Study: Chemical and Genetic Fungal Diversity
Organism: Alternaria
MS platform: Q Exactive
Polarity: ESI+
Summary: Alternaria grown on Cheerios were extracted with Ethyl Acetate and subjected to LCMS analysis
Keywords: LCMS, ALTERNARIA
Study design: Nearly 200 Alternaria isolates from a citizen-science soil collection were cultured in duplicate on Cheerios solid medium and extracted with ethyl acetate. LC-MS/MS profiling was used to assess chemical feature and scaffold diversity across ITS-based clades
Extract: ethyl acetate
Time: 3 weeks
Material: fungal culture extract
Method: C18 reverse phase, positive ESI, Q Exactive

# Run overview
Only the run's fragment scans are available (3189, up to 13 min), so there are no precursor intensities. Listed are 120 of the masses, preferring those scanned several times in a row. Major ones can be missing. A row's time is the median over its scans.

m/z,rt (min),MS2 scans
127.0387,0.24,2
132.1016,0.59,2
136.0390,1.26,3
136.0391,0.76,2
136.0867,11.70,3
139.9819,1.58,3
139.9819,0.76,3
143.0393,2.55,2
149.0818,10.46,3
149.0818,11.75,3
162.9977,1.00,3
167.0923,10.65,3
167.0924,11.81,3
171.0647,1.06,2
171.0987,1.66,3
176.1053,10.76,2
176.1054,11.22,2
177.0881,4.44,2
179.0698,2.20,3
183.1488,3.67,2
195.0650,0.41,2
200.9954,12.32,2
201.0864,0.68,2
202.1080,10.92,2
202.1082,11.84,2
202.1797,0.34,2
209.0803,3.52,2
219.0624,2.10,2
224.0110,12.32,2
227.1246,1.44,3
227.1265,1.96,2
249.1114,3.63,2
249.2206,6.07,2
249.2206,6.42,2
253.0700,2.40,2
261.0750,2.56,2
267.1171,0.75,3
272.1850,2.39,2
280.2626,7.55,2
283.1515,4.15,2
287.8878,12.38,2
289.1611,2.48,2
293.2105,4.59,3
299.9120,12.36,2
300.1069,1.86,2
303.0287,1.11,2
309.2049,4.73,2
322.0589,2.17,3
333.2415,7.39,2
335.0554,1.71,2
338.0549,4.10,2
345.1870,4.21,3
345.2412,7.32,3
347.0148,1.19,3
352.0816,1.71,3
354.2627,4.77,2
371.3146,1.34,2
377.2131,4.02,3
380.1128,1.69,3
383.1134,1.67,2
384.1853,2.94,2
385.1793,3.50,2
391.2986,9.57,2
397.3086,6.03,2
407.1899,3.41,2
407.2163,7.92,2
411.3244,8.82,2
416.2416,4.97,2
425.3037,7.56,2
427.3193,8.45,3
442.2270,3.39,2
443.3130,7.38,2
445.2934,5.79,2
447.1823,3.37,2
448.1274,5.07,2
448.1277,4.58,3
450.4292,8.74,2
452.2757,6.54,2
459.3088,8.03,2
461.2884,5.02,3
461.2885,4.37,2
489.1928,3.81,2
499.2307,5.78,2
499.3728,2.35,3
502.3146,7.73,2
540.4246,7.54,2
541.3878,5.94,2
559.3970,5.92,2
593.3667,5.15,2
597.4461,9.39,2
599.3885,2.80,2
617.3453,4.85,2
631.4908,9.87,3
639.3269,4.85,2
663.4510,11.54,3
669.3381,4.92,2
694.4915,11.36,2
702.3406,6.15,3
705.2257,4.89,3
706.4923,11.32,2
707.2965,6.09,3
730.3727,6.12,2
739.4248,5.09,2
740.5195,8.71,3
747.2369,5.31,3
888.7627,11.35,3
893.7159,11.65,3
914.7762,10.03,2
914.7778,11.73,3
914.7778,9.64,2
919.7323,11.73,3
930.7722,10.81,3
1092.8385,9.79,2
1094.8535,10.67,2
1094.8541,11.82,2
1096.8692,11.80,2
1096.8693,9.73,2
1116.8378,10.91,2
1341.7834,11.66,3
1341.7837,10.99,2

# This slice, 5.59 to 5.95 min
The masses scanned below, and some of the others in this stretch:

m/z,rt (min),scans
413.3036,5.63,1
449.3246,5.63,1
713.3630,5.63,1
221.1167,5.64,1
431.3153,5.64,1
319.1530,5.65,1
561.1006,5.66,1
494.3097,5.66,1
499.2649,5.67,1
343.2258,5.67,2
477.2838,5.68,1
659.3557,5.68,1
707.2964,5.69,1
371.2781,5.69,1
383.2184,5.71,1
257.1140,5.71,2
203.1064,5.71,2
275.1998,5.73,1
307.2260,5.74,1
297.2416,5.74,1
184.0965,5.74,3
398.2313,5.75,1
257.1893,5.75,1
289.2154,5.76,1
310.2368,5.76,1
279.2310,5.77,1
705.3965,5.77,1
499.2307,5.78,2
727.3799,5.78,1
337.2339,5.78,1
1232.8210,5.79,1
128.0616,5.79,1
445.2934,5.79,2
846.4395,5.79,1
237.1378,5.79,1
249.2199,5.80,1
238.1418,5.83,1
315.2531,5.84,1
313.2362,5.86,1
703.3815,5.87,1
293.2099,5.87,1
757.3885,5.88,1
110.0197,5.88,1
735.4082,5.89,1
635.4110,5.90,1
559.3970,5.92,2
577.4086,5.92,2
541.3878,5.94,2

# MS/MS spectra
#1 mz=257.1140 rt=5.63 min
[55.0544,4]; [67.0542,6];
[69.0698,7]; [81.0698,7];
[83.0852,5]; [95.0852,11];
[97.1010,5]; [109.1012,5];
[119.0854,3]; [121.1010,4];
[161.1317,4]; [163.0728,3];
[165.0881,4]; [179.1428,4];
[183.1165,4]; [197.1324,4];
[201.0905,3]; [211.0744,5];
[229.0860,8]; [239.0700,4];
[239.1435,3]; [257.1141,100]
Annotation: Composition C14H18NaO3+; not identified further. This ion alone may not settle the call.
Fragment ions:
- 257.1141 C14H18NaO3+ precursor
- 201.0905 C13H13O2+
- 183.1165 C14H15+
- 165.0881 C8H14NaO2+ loss of C6H4O
- 163.0728 C8H12NaO2+ loss of C6H6O
- 161.1317 C12H17+ loss of C2HNaO3
- 121.1010 C9H13+
- 119.0854 C9H11+
- 109.1012 C8H13+
- 97.1010 C7H13+
- 95.0852 C7H11+
- 83.0852 C6H11+
- 81.0698 C6H9+
- 69.0698 C5H9+
- 67.0542 C5H7+
- 55.0544 C4H7+

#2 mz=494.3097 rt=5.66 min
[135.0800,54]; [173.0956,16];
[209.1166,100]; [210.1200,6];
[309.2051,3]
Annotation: [M+NH4]+ of C27H40O7, probably CCCCOCCOCC(O)COc1ccc(C(C)(C)c2ccc(OCC(O)CO)cc2)cc1. Likely class: Benzene and substituted derivatives.
Fragment ions:
- 209.1166 C12H17O3+ (piece *C(C)(C)c1ccc(OCC(O)CO)cc1)
- 173.0956 C12H13O+
- 135.0800 C9H11O+
Possible structures for C27H40O7 [M+NH4]+ (probability):
- CCCCOCCOCC(O)COc1ccc(C(C)(C)c2ccc(OCC(O)CO)cc2)cc1 0.78
- none of these 0.22

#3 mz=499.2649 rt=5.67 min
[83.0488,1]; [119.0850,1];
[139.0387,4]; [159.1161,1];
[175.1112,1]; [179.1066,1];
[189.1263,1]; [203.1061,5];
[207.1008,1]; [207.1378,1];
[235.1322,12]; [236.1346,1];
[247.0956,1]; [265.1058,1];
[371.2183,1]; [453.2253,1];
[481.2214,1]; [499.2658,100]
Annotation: Appears at about the same time as scan 2, and together they fit one molecule, C27H40O7, as [M+NH4]+ there and [M+Na]+ here. The ion is then C27H40NaO7+.
Fragment ions:
- 499.2658 C27H40NaO7+ precursor
- 453.2253 C25H34NaO6+ loss of C2H6O
- 371.2183 C21H32NaO4+
- 265.1058 C14H17O5+
- 247.0956 C14H15O4+
- 235.1322 C14H19O3+
- 207.1378 C13H19O2+
- 207.1008 C12H15O3+
- 203.1061 C13H15O2+
- 189.1263 C13H17O+
- 179.1066 C11H15O2+
- 175.1112 C12H15O+
- 159.1161 C12H15+
- 139.0387 C7H7O3+
- 119.0850 C9H11+
- 83.0488 C5H7O+

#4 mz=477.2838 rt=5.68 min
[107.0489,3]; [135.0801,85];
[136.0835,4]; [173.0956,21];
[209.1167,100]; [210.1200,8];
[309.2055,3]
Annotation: Appears at about the same time as scan 2, and the two masses fit one molecule, C27H40O7, as [M+NH4]+ there and [M+H]+ here. [M+H]+ of C27H40O7, probably CCCCOCCOCC(O)COc1ccc(C(C)(C)c2ccc(OCC(O)CO)cc2)cc1. Likely class: Benzene and substituted derivatives.
Fragment ions:
- 209.1167 C12H17O3+ (piece *C(C)(C)c1ccc(OCC(O)CO)cc1)
- 173.0956 C12H13O+
- 135.0801 C9H11O+
Possible structures for C27H40O7 [M+H]+ (probability):
- CCCCOCCOCC(O)COc1ccc(C(C)(C)c2ccc(OCC(O)CO)cc2)cc1 0.74
- none of these 0.26

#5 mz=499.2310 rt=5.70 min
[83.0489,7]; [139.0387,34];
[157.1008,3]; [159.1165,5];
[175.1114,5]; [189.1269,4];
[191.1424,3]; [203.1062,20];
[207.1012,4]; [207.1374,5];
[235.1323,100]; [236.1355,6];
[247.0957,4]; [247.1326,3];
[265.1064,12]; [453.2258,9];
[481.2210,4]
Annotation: Composition C28H35O8+; not identified further.
Fragment ions:
- 453.2258 C27H33O6+ loss of CH2O2
- 265.1064 C14H17O5+
- 247.0957 C14H15O4+
- 235.1323 C14H19O3+
- 207.1374 C13H19O2+
- 207.1012 C12H15O3+
- 203.1062 C13H15O2+
- 175.1114 C12H15O+
- 159.1165 C12H15+
- 139.0387 C7H7O3+
- 83.0489 C5H7O+

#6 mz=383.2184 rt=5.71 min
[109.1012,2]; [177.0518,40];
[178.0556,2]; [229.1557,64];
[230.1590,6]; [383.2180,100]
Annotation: Likely formula C22H32O4 ([M+Na]+, ion C22H32NaO4+). Likely class: Prenol lipids.
Fragment ions:
- 383.2180 C22H32NaO4+ precursor
- 229.1557 C14H22NaO+
- 177.0518 C8H10NaO3+

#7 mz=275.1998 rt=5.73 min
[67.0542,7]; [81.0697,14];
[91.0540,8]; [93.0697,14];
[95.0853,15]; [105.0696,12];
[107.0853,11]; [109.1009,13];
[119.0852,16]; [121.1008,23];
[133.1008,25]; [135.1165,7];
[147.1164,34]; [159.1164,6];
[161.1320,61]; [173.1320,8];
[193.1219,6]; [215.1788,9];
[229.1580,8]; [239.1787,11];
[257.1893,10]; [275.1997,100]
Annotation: Composition C18H27O2+; not identified further. Likely class: Fatty Acyls.
Fragment ions:
- 275.1997 C18H27O2+ precursor
- 257.1893 C18H25O+ loss of H2O
- 239.1787 C18H23+ loss of 2 H2O
- 229.1580 C16H21O+ loss of C2H6O
- 215.1788 C16H23+ loss of C2H4O2
- 193.1219 C12H17O2+ loss of C6H10
- 173.1320 C13H17+
- 161.1320 C12H17+
- 159.1164 C12H15+
- 147.1164 C11H15+
- 135.1165 C10H15+
- 133.1008 C10H13+
- 121.1008 C9H13+
- 119.0852 C9H11+
- 109.1009 C8H13+
- 107.0853 C8H11+
- 105.0696 C8H9+
- 95.0853 C7H11+
- 93.0697 C7H9+
- 91.0540 C7H7+
- 81.0697 C6H9+
- 67.0542 C5H7+

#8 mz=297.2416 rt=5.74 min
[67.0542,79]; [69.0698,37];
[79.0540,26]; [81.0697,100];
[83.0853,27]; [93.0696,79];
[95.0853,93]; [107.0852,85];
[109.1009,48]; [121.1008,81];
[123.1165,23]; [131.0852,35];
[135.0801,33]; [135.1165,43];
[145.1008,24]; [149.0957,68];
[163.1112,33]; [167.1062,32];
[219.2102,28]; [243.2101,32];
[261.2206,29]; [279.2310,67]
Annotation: Composition C18H33O3+; not identified further.
Fragment ions:
- 279.2310 C18H31O2+ loss of H2O
- 261.2206 C18H29O+ loss of 2 H2O
- 243.2101 C18H27+ loss of 3 H2O
- 219.2102 C16H27+ loss of C2H6O3
- 167.1062 C10H15O2+
- 163.1112 C11H15O+
- 149.0957 C10H13O+
- 145.1008 C11H13+
- 135.1165 C10H15+
- 135.0801 C9H11O+
- 131.0852 C10H11+
- 123.1165 C9H15+
- 121.1008 C9H13+
- 109.1009 C8H13+
- 107.0852 C8H11+
- 95.0853 C7H11+
- 93.0696 C7H9+
- 83.0853 C6H11+
- 81.0697 C6H9+
- 79.0540 C6H7+
- 69.0698 C5H9+
- 67.0542 C5H7+

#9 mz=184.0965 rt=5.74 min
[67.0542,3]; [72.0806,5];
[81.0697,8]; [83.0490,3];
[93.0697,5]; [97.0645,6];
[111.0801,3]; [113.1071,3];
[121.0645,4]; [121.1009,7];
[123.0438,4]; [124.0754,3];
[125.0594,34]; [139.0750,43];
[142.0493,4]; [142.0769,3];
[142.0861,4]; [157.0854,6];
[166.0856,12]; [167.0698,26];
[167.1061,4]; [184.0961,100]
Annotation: Likely formula C9H13NO3 ([M+H]+, ion C9H14NO3+).
Fragment ions:
- 184.0961 C9H14NO3+ precursor
- 167.0698 C9H11O3+ loss of NH3
- 166.0856 C9H12NO2+ loss of H2O
- 157.0854 C8H13O3+ loss of HCN
- 142.0861 C7H12NO2+ loss of C2H2O
- 142.0493 C6H8NO3+ loss of C3H6
- 139.0750 C8H11O2+ loss of CH3NO
- 125.0594 C7H9O2+ loss of C2H5NO
- 124.0754 C7H10NO+ loss of C2H4O2
- 123.0438 C7H7O2+ loss of C2H7NO
- 121.0645 C8H9O+ loss of CH5NO2
- 111.0801 C7H11O+ loss of C2H3NO2
- 97.0645 C6H9O+ loss of C3H5NO2
- 93.0697 C7H9+ loss of C2H5NO3
- 83.0490 C5H7O+
- 81.0697 C6H9+
- 72.0806 C4H10N+
- 67.0542 C5H7+
Possible structures for C9H13NO3 [M+H]+ (probability):
- 3-Aipta, CC(=O)C1=C(O)C(C(C)C)NC1=O 0.20
- none of these 0.80

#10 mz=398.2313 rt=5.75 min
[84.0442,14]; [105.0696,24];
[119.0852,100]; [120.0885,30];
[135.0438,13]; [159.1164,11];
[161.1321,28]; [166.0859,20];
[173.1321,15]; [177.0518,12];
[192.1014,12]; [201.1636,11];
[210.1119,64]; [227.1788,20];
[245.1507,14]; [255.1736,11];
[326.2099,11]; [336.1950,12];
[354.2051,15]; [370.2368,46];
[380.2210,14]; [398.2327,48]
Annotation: Likely formula C24H31NO4 ([M+H]+, ion C24H32NO4+).
Fragment ions:
- 398.2327 C24H32NO4+ precursor
- 380.2210 C24H30NO3+ loss of H2O
- 370.2368 C23H32NO3+ loss of CO
- 354.2051 C22H28NO3+ loss of C2H4O
- 336.1950 C22H26NO2+ loss of C2H6O2
- 326.2099 C21H28NO2+ loss of C3H4O2
- 255.1736 C18H23O+
- 227.1788 C17H23+
- 210.1119 C11H16NO3+
- 201.1636 C15H21+
- 192.1014 C11H14NO2+
- 173.1321 C13H17+
- 166.0859 C9H12NO2+
- 161.1321 C12H17+
- 159.1164 C12H15+
- 135.0438 C8H7O2+
- 119.0852 C9H11+
- 105.0696 C8H9+
- 84.0442 C4H6NO+
Possible structures for C24H31NO4 [M+H]+ (probability):
- Altercrasin E, CC=CC1C=C2C=CC3CC(C)CCC3C2(C)C(=O)C12C(=O)NC(C(C)O)C2=O 0.10
- CC=CC=CC1C=CC2CC(C)C=CC2C1(C)C(O)=C1C(=O)NC(C(C)O)C1=O (in silico) 0.10
- none of these 0.80

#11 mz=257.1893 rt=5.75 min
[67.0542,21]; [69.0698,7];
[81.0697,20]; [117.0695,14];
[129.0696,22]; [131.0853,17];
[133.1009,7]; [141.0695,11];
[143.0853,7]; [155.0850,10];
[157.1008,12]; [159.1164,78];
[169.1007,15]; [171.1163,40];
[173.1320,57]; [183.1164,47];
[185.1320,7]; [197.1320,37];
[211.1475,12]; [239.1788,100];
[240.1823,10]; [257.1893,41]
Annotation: Composition C18H25O+; not identified further.
Fragment ions:
- 257.1893 C18H25O+ precursor
- 239.1788 C18H23+ loss of H2O
- 211.1475 C16H19+ loss of C2H6O
- 197.1320 C15H17+ loss of C3H8O
- 185.1320 C14H17+ loss of C4H8O
- 183.1164 C14H15+ loss of C4H10O
- 173.1320 C13H17+ loss of C5H8O
- 171.1163 C13H15+ loss of C5H10O
- 169.1007 C13H13+ loss of C5H12O
- 159.1164 C12H15+ loss of C6H10O
- 157.1008 C12H13+
- 155.0850 C12H11+
- 143.0853 C11H11+
- 141.0695 C11H9+
- 133.1009 C10H13+
- 131.0853 C10H11+
- 129.0696 C10H9+
- 117.0695 C9H9+
- 81.0697 C6H9+
- 69.0698 C5H9+
- 67.0542 C5H7+

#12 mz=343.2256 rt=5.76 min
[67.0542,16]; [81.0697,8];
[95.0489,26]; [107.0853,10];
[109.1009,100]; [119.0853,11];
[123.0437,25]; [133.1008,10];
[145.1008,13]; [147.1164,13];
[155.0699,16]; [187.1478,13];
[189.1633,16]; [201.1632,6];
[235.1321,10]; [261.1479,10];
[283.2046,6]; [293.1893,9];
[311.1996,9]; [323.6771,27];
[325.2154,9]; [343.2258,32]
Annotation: Composition C22H31O3+; not identified further. Likely class: Prenol lipids.
Fragment ions:
- 343.2258 C22H31O3+ precursor
- 325.2154 C22H29O2+ loss of H2O
- 311.1996 C21H27O2+ loss of CH4O
- 293.1893 C21H25O+
- 283.2046 C20H27O+ loss of C2H4O2
- 261.1479 C16H21O3+ loss of C6H10
- 235.1321 C14H19O3+
- 201.1632 C15H21+
- 189.1633 C14H21+
- 187.1478 C14H19+
- 155.0699 C8H11O3+
- 147.1164 C11H15+
- 145.1008 C11H13+
- 133.1008 C10H13+
- 123.0437 C7H7O2+
- 119.0853 C9H11+
- 109.1009 C8H13+
- 107.0853 C8H11+
- 95.0489 C6H7O+
- 81.0697 C6H9+
- 67.0542 C5H7+

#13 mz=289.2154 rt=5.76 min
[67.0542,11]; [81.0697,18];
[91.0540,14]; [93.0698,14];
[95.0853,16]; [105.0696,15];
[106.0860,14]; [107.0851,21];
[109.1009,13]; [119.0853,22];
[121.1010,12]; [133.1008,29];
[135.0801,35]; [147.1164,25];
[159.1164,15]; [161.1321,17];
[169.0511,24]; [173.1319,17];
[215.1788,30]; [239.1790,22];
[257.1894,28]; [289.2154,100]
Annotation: Composition C19H29O2+; not identified further.
Fragment ions:
- 289.2154 C19H29O2+ precursor
- 257.1894 C18H25O+ loss of CH4O
- 239.1790 C18H23+
- 215.1788 C16H23+ loss of C3H6O2
- 173.1319 C13H17+
- 161.1321 C12H17+
- 159.1164 C12H15+
- 147.1164 C11H15+
- 135.0801 C9H11O+
- 133.1008 C10H13+
- 121.1010 C9H13+
- 119.0853 C9H11+
- 109.1009 C8H13+
- 107.0851 C8H11+
- 105.0696 C8H9+
- 95.0853 C7H11+
- 93.0698 C7H9+
- 91.0540 C7H7+
- 81.0697 C6H9+
- 67.0542 C5H7+

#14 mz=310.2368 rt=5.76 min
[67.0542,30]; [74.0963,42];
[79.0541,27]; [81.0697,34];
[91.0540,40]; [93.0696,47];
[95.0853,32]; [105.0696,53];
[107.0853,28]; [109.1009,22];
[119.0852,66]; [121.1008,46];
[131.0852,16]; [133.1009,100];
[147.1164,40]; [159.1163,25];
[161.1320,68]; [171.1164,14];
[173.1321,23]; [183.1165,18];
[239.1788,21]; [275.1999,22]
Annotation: Composition C18H32NO3+; not identified further.
Fragment ions:
- 275.1999 C18H27O2+ loss of H2O + NH3
- 239.1788 C18H23+
- 161.1320 C12H17+
- 159.1163 C12H15+
- 147.1164 C11H15+
- 133.1009 C10H13+
- 131.0852 C10H11+
- 121.1008 C9H13+
- 119.0852 C9H11+
- 109.1009 C8H13+
- 107.0853 C8H11+
- 105.0696 C8H9+
- 95.0853 C7H11+
- 93.0696 C7H9+
- 91.0540 C7H7+
- 81.0697 C6H9+
- 79.0541 C6H7+
- 67.0542 C5H7+

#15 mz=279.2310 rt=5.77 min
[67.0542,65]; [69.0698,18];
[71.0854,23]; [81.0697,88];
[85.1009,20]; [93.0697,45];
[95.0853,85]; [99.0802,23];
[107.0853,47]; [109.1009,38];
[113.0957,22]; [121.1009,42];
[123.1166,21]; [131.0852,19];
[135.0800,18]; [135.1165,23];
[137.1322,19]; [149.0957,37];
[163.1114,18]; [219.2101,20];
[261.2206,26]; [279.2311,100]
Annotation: Composition C18H31O2+; not identified further.
Fragment ions:
- 279.2311 C18H31O2+ precursor
- 261.2206 C18H29O+ loss of H2O
- 219.2101 C16H27+ loss of C2H4O2
- 163.1114 C11H15O+
- 149.0957 C10H13O+
- 137.1322 C10H17+
- 135.1165 C10H15+
- 135.0800 C9H11O+
- 131.0852 C10H11+
- 123.1166 C9H15+
- 121.1009 C9H13+
- 113.0957 C7H13O+
- 109.1009 C8H13+
- 107.0853 C8H11+
- 99.0802 C6H11O+
- 95.0853 C7H11+
- 93.0697 C7H9+
- 85.1009 C6H13+
- 81.0697 C6H9+
- 71.0854 C5H11+
- 69.0698 C5H9+
- 67.0542 C5H7+

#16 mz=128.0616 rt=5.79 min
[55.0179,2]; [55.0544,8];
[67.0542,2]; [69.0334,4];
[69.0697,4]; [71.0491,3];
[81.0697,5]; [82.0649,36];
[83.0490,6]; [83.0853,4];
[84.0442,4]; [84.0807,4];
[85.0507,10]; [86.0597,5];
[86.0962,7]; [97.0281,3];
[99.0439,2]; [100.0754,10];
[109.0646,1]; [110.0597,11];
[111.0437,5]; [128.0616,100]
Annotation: No confident formula. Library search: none.

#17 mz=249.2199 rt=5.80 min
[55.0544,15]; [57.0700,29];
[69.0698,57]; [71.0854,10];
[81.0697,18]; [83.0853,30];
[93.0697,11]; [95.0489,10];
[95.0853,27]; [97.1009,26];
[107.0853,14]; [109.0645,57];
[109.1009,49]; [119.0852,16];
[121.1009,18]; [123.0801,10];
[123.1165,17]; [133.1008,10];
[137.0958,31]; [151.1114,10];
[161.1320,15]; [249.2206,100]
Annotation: Composition C17H29O+; not identified further.
Fragment ions:
- 249.2206 C17H29O+ precursor
- 161.1320 C12H17+ loss of C5H12O
- 151.1114 C10H15O+ loss of C7H14
- 137.0958 C9H13O+
- 133.1008 C10H13+
- 123.1165 C9H15+
- 123.0801 C8H11O+
- 121.1009 C9H13+
- 119.0852 C9H11+
- 109.1009 C8H13+
- 109.0645 C7H9O+
- 107.0853 C8H11+
- 97.1009 C7H13+
- 95.0853 C7H11+
- 95.0489 C6H7O+
- 93.0697 C7H9+
- 83.0853 C6H11+
- 81.0697 C6H9+
- 71.0854 C5H11+
- 69.0698 C5H9+
- 57.0700 C4H9+
- 55.0544 C4H7+

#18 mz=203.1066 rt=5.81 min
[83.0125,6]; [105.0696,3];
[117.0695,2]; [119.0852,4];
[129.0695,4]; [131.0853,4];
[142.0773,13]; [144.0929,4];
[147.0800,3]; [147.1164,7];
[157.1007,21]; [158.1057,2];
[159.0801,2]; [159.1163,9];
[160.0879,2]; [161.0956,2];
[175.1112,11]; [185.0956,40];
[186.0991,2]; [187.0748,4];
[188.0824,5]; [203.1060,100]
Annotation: Composition C13H15O2+; not identified further.
Fragment ions:
- 203.1060 C13H15O2+ precursor
- 188.0824 C12H12O2+•
- 187.0748 C12H11O2+ loss of CH4
- 185.0956 C13H13O+ loss of H2O
- 175.1112 C12H15O+ loss of CO
- 161.0956 C11H13O+ loss of C2H2O
- 159.1163 C12H15+ loss of CO2
- 159.0801 C11H11O+ loss of C2H4O
- 157.1007 C12H13+ loss of CH2O2
- 147.1164 C11H15+ loss of C2O2
- 147.0800 C10H11O+ loss of C3H4O
- 142.0773 C11H10+•
- 131.0853 C10H11+ loss of C3H4O2
- 129.0695 C10H9+ loss of C3H6O2
- 119.0852 C9H11+ loss of C4H4O2
- 117.0695 C9H9+ loss of C4H6O2
- 105.0696 C8H9+ loss of C5H6O2
- 83.0125 C4H3O2+

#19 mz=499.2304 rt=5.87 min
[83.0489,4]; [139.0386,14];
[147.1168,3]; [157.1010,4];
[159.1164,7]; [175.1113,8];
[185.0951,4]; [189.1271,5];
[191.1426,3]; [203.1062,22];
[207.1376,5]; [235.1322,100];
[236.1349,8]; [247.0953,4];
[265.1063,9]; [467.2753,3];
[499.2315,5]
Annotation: Composition C28H35O8+; not identified further.
Fragment ions:
- 499.2315 C28H35O8+ precursor
- 265.1063 C14H17O5+
- 235.1322 C14H19O3+
- 207.1376 C13H19O2+
- 203.1062 C13H15O2+
- 189.1271 C13H17O+
- 175.1113 C12H15O+
- 159.1164 C12H15+
- 139.0386 C7H7O3+

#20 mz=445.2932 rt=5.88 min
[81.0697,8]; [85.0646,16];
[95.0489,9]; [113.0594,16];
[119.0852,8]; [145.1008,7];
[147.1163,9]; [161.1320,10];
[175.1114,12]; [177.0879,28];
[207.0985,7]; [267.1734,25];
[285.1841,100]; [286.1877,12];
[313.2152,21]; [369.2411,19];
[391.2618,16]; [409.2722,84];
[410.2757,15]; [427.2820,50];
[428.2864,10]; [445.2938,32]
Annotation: Composition C27H41O5+; not identified further. Likely class: Steroids and steroid derivatives.
Fragment ions:
- 445.2938 C27H41O5+ precursor
- 427.2820 C27H39O4+ loss of H2O
- 409.2722 C27H37O3+ loss of 2 H2O
- 391.2618 C27H35O2+ loss of 3 H2O
- 369.2411 C24H33O3+ loss of C3H8O2
- 313.2152 C21H29O2+
- 285.1841 C19H25O2+
- 267.1734 C19H23O+
- 175.1114 C12H15O+
- 161.1320 C12H17+
- 147.1163 C11H15+
- 145.1008 C11H13+
- 119.0852 C9H11+
- 113.0594 C6H9O2+
- 95.0489 C6H7O+
- 85.0646 C5H9O+
- 81.0697 C6H9+

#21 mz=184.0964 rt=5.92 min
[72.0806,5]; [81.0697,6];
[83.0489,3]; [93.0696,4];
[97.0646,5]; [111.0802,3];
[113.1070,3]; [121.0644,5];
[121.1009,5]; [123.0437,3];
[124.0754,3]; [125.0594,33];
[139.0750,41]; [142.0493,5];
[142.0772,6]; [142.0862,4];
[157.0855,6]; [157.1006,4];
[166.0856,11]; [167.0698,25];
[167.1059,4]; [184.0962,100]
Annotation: Likely formula C9H13NO3 ([M+H]+, ion C9H14NO3+).
Fragment ions:
- 184.0962 C9H14NO3+ precursor
- 167.0698 C9H11O3+ loss of NH3
- 166.0856 C9H12NO2+ loss of H2O
- 157.0855 C8H13O3+ loss of HCN
- 142.0862 C7H12NO2+ loss of C2H2O
- 142.0493 C6H8NO3+ loss of C3H6
- 139.0750 C8H11O2+ loss of CH3NO
- 125.0594 C7H9O2+ loss of C2H5NO
- 124.0754 C7H10NO+ loss of C2H4O2
- 123.0437 C7H7O2+ loss of C2H7NO
- 121.0644 C8H9O+ loss of CH5NO2
- 111.0802 C7H11O+ loss of C2H3NO2
- 97.0646 C6H9O+ loss of C3H5NO2
- 93.0696 C7H9+ loss of C2H5NO3
- 83.0489 C5H7O+
- 81.0697 C6H9+
- 72.0806 C4H10N+
Possible structures for C9H13NO3 [M+H]+ (probability):
- 3-Aipta, CC(=O)C1=C(O)C(C(C)C)NC1=O 0.20
- none of these 0.80

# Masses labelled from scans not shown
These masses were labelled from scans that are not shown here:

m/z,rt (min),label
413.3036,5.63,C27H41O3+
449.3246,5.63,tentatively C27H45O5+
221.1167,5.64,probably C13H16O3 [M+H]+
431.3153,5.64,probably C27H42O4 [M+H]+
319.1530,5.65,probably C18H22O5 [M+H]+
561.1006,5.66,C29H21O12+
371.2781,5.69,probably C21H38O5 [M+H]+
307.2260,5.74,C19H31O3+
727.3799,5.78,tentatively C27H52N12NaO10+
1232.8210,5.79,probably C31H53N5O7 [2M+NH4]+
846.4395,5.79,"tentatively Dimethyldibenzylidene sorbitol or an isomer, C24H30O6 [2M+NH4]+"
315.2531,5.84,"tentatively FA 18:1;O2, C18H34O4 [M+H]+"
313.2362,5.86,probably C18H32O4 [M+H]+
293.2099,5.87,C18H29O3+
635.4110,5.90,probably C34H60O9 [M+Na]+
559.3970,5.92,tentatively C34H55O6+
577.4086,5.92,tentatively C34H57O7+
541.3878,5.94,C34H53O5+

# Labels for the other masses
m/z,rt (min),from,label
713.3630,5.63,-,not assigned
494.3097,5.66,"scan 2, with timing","probably [M+NH4]+ of the molecule that gives 477.2838 (C27H40O7), usually a lab contaminant"
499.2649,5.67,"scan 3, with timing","probably [M+Na]+ of the molecule that gives 477.2838 (C27H40O7), usually a lab contaminant"
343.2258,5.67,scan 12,C22H31O3+
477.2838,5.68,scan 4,"likely CCCCOCCOCC(O)COc1ccc(C(C)(C)c2ccc(OCC(O)CO)cc2)cc1, C27H40O7 [M+H]+, usually a lab contaminant"
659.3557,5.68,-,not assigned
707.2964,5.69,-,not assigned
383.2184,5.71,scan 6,probably C22H32O4 [M+Na]+
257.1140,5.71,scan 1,probably C14H18NaO3+
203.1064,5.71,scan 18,C13H15O2+
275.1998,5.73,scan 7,C18H27O2+
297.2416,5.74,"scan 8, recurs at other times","C18H33O3+ (perhaps background, or a peak's tail)"
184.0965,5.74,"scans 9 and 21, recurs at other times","probably C9H13NO3 [M+H]+ (perhaps background, or a peak's tail)"
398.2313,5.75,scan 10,probably C24H31NO4 [M+H]+
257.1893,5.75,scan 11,C18H25O+
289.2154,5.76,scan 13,C19H29O2+
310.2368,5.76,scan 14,C18H32NO3+
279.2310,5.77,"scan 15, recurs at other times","C18H31O2+ (perhaps background, or a peak's tail)"
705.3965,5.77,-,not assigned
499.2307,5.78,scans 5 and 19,C28H35O8+
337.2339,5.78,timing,probably [M+Na]+ of the molecule that gives 315.2531 (tentatively FA 18:1;O2)
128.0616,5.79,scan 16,not assigned
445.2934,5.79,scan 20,C27H41O5+
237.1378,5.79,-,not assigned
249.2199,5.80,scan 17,C17H29O+
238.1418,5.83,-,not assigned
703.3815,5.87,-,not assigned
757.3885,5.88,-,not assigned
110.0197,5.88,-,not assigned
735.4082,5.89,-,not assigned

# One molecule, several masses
- At 5.68 min, 3 masses probably come from one molecule, likely CCCCOCCOCC(O)COc1ccc(C(C)(C)c2ccc(OCC(O)CO)cc2)cc1 (C27H40O7), usually a lab contaminant: 477.2838 [M+H]+, 499.2649 [M+Na]+ and 494.3097 [M+NH4]+.
- At 5.84 min, 2 masses probably come from one molecule, tentatively FA 18:1;O2 (C18H34O4): 315.2531 [M+H]+ and 337.2339 [M+Na]+.